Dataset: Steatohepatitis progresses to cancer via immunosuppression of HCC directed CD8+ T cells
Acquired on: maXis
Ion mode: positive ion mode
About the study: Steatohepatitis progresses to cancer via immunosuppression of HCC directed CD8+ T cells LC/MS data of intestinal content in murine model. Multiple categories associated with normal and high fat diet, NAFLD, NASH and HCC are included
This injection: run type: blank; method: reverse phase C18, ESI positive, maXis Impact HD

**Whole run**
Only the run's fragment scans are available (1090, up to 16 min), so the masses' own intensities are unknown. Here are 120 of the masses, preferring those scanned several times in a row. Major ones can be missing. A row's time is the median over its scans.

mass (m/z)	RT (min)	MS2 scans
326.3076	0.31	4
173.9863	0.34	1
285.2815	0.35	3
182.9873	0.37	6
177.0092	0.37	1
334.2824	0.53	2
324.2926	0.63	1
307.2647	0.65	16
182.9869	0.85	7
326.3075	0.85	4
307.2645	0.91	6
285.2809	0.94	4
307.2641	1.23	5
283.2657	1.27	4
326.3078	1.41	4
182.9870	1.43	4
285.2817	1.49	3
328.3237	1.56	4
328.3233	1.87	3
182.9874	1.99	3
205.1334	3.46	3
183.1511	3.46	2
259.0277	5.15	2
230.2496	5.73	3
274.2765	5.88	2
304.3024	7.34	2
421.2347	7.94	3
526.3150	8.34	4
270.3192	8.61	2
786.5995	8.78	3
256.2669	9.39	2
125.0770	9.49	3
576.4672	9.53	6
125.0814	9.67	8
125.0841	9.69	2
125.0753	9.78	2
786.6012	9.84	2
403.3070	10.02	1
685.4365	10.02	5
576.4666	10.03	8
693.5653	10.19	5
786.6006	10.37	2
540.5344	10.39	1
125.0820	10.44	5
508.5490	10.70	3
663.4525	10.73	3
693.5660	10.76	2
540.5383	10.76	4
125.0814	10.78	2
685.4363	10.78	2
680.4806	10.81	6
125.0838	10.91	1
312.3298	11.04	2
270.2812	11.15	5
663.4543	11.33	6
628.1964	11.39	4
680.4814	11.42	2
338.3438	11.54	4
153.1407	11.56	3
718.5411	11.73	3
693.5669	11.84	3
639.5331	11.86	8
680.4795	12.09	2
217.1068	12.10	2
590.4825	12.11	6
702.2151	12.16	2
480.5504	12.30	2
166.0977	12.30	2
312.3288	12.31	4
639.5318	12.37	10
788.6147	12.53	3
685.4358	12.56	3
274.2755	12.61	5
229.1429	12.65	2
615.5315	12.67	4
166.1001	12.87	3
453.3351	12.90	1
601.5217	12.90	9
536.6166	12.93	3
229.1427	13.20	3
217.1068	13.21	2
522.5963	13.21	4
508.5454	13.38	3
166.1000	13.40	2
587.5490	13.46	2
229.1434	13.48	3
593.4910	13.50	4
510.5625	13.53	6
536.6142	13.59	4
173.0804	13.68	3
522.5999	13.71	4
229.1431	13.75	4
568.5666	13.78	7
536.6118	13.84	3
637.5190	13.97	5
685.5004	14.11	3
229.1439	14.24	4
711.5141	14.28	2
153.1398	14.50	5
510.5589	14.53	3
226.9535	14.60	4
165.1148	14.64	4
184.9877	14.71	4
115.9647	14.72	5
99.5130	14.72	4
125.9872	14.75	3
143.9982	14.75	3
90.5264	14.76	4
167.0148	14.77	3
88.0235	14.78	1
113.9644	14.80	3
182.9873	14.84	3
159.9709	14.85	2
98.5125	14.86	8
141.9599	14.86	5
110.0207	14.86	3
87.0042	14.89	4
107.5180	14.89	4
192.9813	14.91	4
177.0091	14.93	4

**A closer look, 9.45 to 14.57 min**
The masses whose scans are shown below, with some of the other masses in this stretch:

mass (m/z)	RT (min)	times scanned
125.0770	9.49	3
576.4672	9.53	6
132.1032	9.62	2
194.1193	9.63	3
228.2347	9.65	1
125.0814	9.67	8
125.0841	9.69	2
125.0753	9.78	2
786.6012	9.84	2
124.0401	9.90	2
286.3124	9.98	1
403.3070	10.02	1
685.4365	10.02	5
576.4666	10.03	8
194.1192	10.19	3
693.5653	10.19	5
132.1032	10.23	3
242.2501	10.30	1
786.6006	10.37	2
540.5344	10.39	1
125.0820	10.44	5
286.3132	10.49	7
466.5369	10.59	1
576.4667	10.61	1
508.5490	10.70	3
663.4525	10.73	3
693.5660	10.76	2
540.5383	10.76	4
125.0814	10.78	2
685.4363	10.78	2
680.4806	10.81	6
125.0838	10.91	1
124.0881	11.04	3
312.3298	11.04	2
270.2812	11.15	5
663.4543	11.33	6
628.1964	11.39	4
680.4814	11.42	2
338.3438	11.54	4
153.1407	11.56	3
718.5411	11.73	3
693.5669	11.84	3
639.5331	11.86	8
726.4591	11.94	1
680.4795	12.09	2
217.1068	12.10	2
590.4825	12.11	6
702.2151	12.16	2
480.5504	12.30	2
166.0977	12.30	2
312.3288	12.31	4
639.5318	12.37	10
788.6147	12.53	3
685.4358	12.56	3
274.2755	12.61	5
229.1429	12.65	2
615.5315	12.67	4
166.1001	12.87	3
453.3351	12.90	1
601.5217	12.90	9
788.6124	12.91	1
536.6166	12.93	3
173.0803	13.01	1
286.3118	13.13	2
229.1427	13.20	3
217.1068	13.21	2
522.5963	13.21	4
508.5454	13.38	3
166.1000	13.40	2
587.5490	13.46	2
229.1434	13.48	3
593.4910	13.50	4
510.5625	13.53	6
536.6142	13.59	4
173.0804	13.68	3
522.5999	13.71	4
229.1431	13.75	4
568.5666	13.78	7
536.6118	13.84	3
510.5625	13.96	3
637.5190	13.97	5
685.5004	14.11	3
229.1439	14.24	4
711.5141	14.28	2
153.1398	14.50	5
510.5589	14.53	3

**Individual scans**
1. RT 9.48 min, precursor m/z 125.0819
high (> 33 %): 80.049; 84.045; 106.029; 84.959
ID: C5H9N4+; most likely C5H8N4 as [M+H]+. No structure assigned.

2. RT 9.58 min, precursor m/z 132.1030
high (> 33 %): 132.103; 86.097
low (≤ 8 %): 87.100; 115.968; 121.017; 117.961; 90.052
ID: C6H14NO2+; most likely C6H13NO2 as [M+H]+. No structure assigned. Class: Carboxylic acids and derivatives. This scan alone may not settle the call.
Fragment ions: m/z 132.103 precursor; m/z 86.097 C5H12N+
Possible structures for C6H13NO2 [M+H]+ (probability): 31% Leucine, CC(C)CC(N)C(=O)O; 69% other

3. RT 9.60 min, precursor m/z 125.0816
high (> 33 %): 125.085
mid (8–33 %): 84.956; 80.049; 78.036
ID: Tentative composition C5H9N4+. This scan alone may not settle the call.

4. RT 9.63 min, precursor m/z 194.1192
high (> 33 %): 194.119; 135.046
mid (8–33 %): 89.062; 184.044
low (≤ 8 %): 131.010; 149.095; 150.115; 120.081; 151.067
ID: Ion formula C11H16NO2+; adduct and structure open. This scan alone may not settle the call.

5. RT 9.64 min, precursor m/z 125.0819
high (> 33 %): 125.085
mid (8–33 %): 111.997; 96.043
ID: Tentative composition C5H9N4+. This scan alone may not settle the call.

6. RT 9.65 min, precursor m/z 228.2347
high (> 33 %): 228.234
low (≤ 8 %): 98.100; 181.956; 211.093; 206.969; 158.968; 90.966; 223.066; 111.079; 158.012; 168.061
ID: Tentative composition C14H30NO+. This scan alone may not settle the call.

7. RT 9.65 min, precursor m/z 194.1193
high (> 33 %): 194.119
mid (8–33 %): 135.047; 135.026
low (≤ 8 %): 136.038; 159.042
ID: Tentative composition C11H16NO2+. This scan alone may not settle the call.

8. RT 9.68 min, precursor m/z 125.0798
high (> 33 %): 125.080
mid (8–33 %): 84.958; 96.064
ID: Reads as inorganic or metal-containing ion. This scan alone may not settle the call.

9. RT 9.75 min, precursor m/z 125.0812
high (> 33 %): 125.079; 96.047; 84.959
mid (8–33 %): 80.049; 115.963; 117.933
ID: Tentative composition C5H9N4+. This scan alone may not settle the call.

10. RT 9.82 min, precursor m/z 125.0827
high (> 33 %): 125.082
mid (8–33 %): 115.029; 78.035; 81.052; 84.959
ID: Tentative composition C5H9N4+. This scan alone may not settle the call.

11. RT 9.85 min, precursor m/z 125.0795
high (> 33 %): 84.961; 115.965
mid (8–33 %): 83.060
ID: Reads as inorganic or metal-containing ion. This scan alone may not settle the call.

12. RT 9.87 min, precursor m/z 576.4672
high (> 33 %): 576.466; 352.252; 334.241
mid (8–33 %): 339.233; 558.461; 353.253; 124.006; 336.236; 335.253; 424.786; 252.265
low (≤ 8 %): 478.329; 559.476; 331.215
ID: Tentatively Sulfobacin B, CC(C)CCCCCCCCCCCC(=O)NC(CS(=O)(=O)O)C(O)CCCCCCCCCCCC(C)C or a related isomer (C32H65NO5S, [M+H]+). Class: Fatty Acyls.
Fragment ions: m/z 576.466 precursor; m/z 558.461 C32H64NO4S+; m/z 352.252 C17H38NO4S+; m/z 334.241 C17H36NO3S+; m/z 124.006 C2H6NO3S+
Possible structures for C32H65NO5S [M+H]+ (probability): 43% Sulfobacin B, CC(C)CCCCCCCCCCCC(=O)NC(CS(=O)(=O)O)C(O)CCCCCCCCCCCC(C)C; 57% other

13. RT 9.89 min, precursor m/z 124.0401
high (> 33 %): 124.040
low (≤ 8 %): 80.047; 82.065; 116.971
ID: Ion formula C6H6NO2+; adduct and structure open. This scan alone may not settle the call.

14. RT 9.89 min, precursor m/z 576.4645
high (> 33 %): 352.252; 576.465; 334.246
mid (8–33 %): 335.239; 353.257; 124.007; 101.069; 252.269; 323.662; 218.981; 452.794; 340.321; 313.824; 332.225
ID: Tentative composition C32H66NO5S+.

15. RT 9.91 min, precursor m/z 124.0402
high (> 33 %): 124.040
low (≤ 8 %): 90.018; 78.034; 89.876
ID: Ion formula C6H6NO2+; adduct and structure open. This scan alone may not settle the call.

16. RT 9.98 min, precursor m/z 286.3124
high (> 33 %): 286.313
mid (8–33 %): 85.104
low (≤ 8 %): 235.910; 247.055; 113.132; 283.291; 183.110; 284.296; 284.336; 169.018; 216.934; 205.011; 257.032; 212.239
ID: Tentative composition C18H40NO+. This scan alone may not settle the call.

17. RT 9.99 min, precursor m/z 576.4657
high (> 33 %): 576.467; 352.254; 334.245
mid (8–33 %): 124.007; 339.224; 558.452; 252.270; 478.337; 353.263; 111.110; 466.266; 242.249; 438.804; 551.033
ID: Tentatively Sulfobacin B, CC(C)CCCCCCCCCCCC(=O)NC(CS(=O)(=O)O)C(O)CCCCCCCCCCCC(C)C or a related isomer (C32H65NO5S, [M+H]+).

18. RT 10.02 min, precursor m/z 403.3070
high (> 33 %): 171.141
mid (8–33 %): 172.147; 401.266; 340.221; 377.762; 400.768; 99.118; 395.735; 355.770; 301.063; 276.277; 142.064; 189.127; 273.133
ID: Tentative composition C22H43O6+. This scan alone may not settle the call. Much of the strong signal is not assigned to this ion.

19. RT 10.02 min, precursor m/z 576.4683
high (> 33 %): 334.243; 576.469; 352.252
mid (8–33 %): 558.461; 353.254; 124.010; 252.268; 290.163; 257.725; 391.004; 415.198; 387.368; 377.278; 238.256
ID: Tentatively Sulfobacin B, CC(C)CCCCCCCCCCCC(=O)NC(CS(=O)(=O)O)C(O)CCCCCCCCCCCC(C)C or a related isomer (C32H65NO5S, [M+H]+).
Fragment ions: m/z 576.469 precursor; m/z 387.368 C24H51OS+; m/z 352.252 C17H38NO4S+; m/z 334.243 C17H36NO3S+; m/z 252.268 C17H34N+
Possible structures for C32H65NO5S [M+H]+ (probability): 43% Sulfobacin B, CC(C)CCCCCCCCCCCC(=O)NC(CS(=O)(=O)O)C(O)CCCCCCCCCCCC(C)C; 57% other

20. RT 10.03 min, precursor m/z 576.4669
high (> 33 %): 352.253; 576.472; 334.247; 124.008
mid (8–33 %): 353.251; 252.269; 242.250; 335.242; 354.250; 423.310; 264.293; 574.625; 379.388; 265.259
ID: Tentatively Sulfobacin B, CC(C)CCCCCCCCCCCC(=O)NC(CS(=O)(=O)O)C(O)CCCCCCCCCCCC(C)C or a related isomer (C32H65NO5S, [M+H]+).

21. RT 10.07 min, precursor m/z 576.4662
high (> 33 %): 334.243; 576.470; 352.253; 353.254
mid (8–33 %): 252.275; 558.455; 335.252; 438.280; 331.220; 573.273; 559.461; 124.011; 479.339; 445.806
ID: Tentatively Sulfobacin B, CC(C)CCCCCCCCCCCC(=O)NC(CS(=O)(=O)O)C(O)CCCCCCCCCCCC(C)C or a related isomer (C32H65NO5S, [M+H]+).
Fragment ions: m/z 576.470 precursor; m/z 558.455 C32H64NO4S+; m/z 352.253 C17H38NO4S+; m/z 334.243 C17H36NO3S+
Possible structures for C32H65NO5S [M+H]+ (probability): 43% Sulfobacin B, CC(C)CCCCCCCCCCCC(=O)NC(CS(=O)(=O)O)C(O)CCCCCCCCCCCC(C)C; 57% other

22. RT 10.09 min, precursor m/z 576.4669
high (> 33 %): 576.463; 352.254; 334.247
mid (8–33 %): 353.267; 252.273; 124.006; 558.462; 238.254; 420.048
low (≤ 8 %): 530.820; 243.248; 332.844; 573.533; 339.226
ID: Tentative composition C32H66NO5S+.

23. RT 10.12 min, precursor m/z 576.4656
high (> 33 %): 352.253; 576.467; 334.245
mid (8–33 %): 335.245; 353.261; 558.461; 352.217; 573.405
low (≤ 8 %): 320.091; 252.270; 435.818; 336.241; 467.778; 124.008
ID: Tentatively Sulfobacin B, CC(C)CCCCCCCCCCCC(=O)NC(CS(=O)(=O)O)C(O)CCCCCCCCCCCC(C)C or a related isomer (C32H65NO5S, [M+H]+).

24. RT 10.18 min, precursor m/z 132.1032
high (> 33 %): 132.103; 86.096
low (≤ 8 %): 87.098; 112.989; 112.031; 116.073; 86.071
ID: Tentatively Leucine, CC(C)CC(N)C(=O)O or a related isomer (C6H13NO2, [M+H]+).
Fragment ions: m/z 132.103 precursor; m/z 86.096 C5H12N+

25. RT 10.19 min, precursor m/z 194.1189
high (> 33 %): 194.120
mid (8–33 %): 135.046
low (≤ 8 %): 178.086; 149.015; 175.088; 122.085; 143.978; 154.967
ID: Tentative formulas, best first: C11H16NO2+, score 0.17. Neutral losses: C3H9N to 135.046.

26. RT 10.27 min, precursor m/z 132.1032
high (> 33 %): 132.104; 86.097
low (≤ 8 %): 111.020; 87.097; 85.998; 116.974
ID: Tentative formulas, best first: C6H14NO2+, score 0.20. Neutral losses: CH2O2 to 86.097. Low-mass fragments fit 86.097 C5H12N+. Commonly read as 86.097 (leucine or isoleucine immonium), though other structures fit.

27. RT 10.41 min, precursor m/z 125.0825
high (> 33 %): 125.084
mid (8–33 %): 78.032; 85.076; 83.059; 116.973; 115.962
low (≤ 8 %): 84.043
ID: Tentative composition C5H9N4+. This scan alone may not settle the call.

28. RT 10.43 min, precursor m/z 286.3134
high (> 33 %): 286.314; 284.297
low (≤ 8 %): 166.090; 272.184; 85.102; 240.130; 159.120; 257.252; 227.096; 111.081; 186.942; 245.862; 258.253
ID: Tentative composition C18H40NO+. This scan alone may not settle the call.

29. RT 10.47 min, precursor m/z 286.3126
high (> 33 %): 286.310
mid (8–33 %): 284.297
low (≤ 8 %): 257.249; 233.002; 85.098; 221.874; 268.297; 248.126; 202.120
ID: Ion formula C18H40NO+; adduct and structure open. This scan alone may not settle the call.

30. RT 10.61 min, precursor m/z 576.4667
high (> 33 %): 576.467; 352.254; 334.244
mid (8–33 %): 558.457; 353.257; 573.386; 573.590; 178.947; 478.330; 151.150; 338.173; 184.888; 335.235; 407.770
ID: Tentative composition C32H66NO5S+.
Fragment ions: m/z 576.467 precursor; m/z 558.457 C32H64NO4S+; m/z 352.254 C17H38NO4S+; m/z 334.244 C17H36NO3S+
Possible structures for C32H65NO5S [M+H]+ (probability): 40% Sulfobacin B, CC(C)CCCCCCCCCCCC(=O)NC(CS(=O)(=O)O)C(O)CCCCCCCCCCCC(C)C; 60% other

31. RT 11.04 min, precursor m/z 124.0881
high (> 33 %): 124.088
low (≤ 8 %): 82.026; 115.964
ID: Ion formula C6H10N3+; adduct and structure open. This scan alone may not settle the call.

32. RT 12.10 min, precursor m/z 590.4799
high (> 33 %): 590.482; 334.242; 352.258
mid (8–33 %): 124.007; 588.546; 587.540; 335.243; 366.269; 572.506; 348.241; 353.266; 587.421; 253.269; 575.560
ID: Tentative composition C33H68NO5S+. This scan alone may not settle the call.

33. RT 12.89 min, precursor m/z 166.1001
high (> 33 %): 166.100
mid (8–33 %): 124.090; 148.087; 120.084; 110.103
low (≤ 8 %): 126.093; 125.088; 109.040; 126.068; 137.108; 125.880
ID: Neutral losses: C2H2O to 124.090.

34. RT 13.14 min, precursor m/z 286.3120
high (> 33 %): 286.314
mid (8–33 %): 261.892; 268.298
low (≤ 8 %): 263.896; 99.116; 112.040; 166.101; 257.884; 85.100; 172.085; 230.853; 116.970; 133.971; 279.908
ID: Low-mass fragments fit 99.116 C7H15+, 85.100 C6H13+.

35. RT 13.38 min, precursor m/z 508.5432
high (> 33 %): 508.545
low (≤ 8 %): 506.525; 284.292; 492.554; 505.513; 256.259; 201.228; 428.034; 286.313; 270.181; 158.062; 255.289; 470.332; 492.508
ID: Tentative formulas, best first: C34H70NO+, score 0.42.

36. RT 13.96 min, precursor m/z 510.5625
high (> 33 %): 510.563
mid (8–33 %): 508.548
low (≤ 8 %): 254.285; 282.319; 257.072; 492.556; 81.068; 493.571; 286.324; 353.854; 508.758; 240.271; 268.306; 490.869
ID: Tentative composition C34H72NO+.

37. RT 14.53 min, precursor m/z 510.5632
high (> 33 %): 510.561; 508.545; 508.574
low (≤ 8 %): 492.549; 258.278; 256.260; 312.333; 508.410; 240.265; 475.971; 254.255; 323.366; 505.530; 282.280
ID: Ion formula C34H72NO+; adduct and structure open. This scan alone may not settle the call.

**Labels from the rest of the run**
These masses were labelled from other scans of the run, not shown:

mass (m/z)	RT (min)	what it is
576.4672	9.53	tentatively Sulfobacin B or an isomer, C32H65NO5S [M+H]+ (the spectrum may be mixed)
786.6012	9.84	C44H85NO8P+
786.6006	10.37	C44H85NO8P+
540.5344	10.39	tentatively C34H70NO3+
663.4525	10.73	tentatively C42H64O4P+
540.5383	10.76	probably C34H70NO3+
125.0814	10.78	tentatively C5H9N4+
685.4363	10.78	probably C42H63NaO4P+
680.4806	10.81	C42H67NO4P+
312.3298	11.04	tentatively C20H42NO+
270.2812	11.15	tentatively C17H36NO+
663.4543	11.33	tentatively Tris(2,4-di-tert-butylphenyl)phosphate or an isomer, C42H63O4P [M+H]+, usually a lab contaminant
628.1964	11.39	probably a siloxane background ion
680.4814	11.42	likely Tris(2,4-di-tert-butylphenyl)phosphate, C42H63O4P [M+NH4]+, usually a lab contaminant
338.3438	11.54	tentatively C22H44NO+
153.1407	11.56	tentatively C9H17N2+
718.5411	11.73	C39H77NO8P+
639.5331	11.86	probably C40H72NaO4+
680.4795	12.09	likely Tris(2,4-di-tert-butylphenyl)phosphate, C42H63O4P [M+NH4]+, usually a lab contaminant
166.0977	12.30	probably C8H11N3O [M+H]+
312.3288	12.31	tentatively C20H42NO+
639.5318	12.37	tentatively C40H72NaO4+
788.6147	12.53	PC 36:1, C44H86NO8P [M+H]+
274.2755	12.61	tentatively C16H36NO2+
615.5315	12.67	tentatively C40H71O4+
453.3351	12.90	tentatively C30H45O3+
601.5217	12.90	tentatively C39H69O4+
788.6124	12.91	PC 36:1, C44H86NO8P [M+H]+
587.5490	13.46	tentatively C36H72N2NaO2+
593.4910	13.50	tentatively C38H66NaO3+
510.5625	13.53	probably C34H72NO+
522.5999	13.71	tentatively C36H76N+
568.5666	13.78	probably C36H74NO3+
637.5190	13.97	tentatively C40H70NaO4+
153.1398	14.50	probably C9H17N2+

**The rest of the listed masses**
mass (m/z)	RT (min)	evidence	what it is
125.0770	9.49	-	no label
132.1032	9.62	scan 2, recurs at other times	probably C6H13NO2 [M+H]+ (perhaps background, or a peak's tail)
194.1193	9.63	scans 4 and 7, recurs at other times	probably C11H16NO2+ (perhaps background, or a peak's tail)
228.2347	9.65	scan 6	tentatively C14H30NO+
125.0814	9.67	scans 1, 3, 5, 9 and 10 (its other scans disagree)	probably C5H8N4 [M+H]+
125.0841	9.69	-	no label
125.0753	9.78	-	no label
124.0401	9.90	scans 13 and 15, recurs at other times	probably C6H6NO2+ (perhaps background, or a peak's tail)
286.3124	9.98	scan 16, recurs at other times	tentatively C18H40NO+ (perhaps background, or a peak's tail)
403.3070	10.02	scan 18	tentatively C22H43O6+ (the spectrum may be mixed)
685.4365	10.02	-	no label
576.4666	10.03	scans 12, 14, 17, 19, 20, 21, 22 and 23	tentatively Sulfobacin B or an isomer, C32H65NO5S [M+H]+
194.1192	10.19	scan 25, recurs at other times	no label (perhaps background, or a peak's tail)
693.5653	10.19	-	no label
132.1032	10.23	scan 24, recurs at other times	tentatively Leucine or an isomer, C6H13NO2 [M+H]+ (perhaps background, or a peak's tail)
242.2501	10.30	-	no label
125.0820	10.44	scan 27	tentatively C5H9N4+
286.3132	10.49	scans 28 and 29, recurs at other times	tentatively C18H40NO+ (perhaps background, or a peak's tail)
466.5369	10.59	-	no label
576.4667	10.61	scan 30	tentatively C32H66NO5S+
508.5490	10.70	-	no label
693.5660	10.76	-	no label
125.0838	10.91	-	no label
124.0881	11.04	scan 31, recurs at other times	probably C6H10N3+ (perhaps background, or a peak's tail)
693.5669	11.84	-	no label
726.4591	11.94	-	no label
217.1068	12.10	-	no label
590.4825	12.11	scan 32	tentatively C33H68NO5S+
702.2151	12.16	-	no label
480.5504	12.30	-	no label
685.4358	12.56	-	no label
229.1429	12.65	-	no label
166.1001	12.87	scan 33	no label
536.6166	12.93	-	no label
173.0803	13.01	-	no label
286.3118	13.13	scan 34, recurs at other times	no label (perhaps background, or a peak's tail)
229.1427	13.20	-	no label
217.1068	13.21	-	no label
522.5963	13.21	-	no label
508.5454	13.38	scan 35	no label
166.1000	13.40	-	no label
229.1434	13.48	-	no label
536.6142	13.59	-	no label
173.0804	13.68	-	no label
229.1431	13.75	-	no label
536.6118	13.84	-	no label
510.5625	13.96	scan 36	tentatively C34H72NO+
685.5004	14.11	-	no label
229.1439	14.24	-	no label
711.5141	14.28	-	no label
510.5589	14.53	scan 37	probably C34H72NO+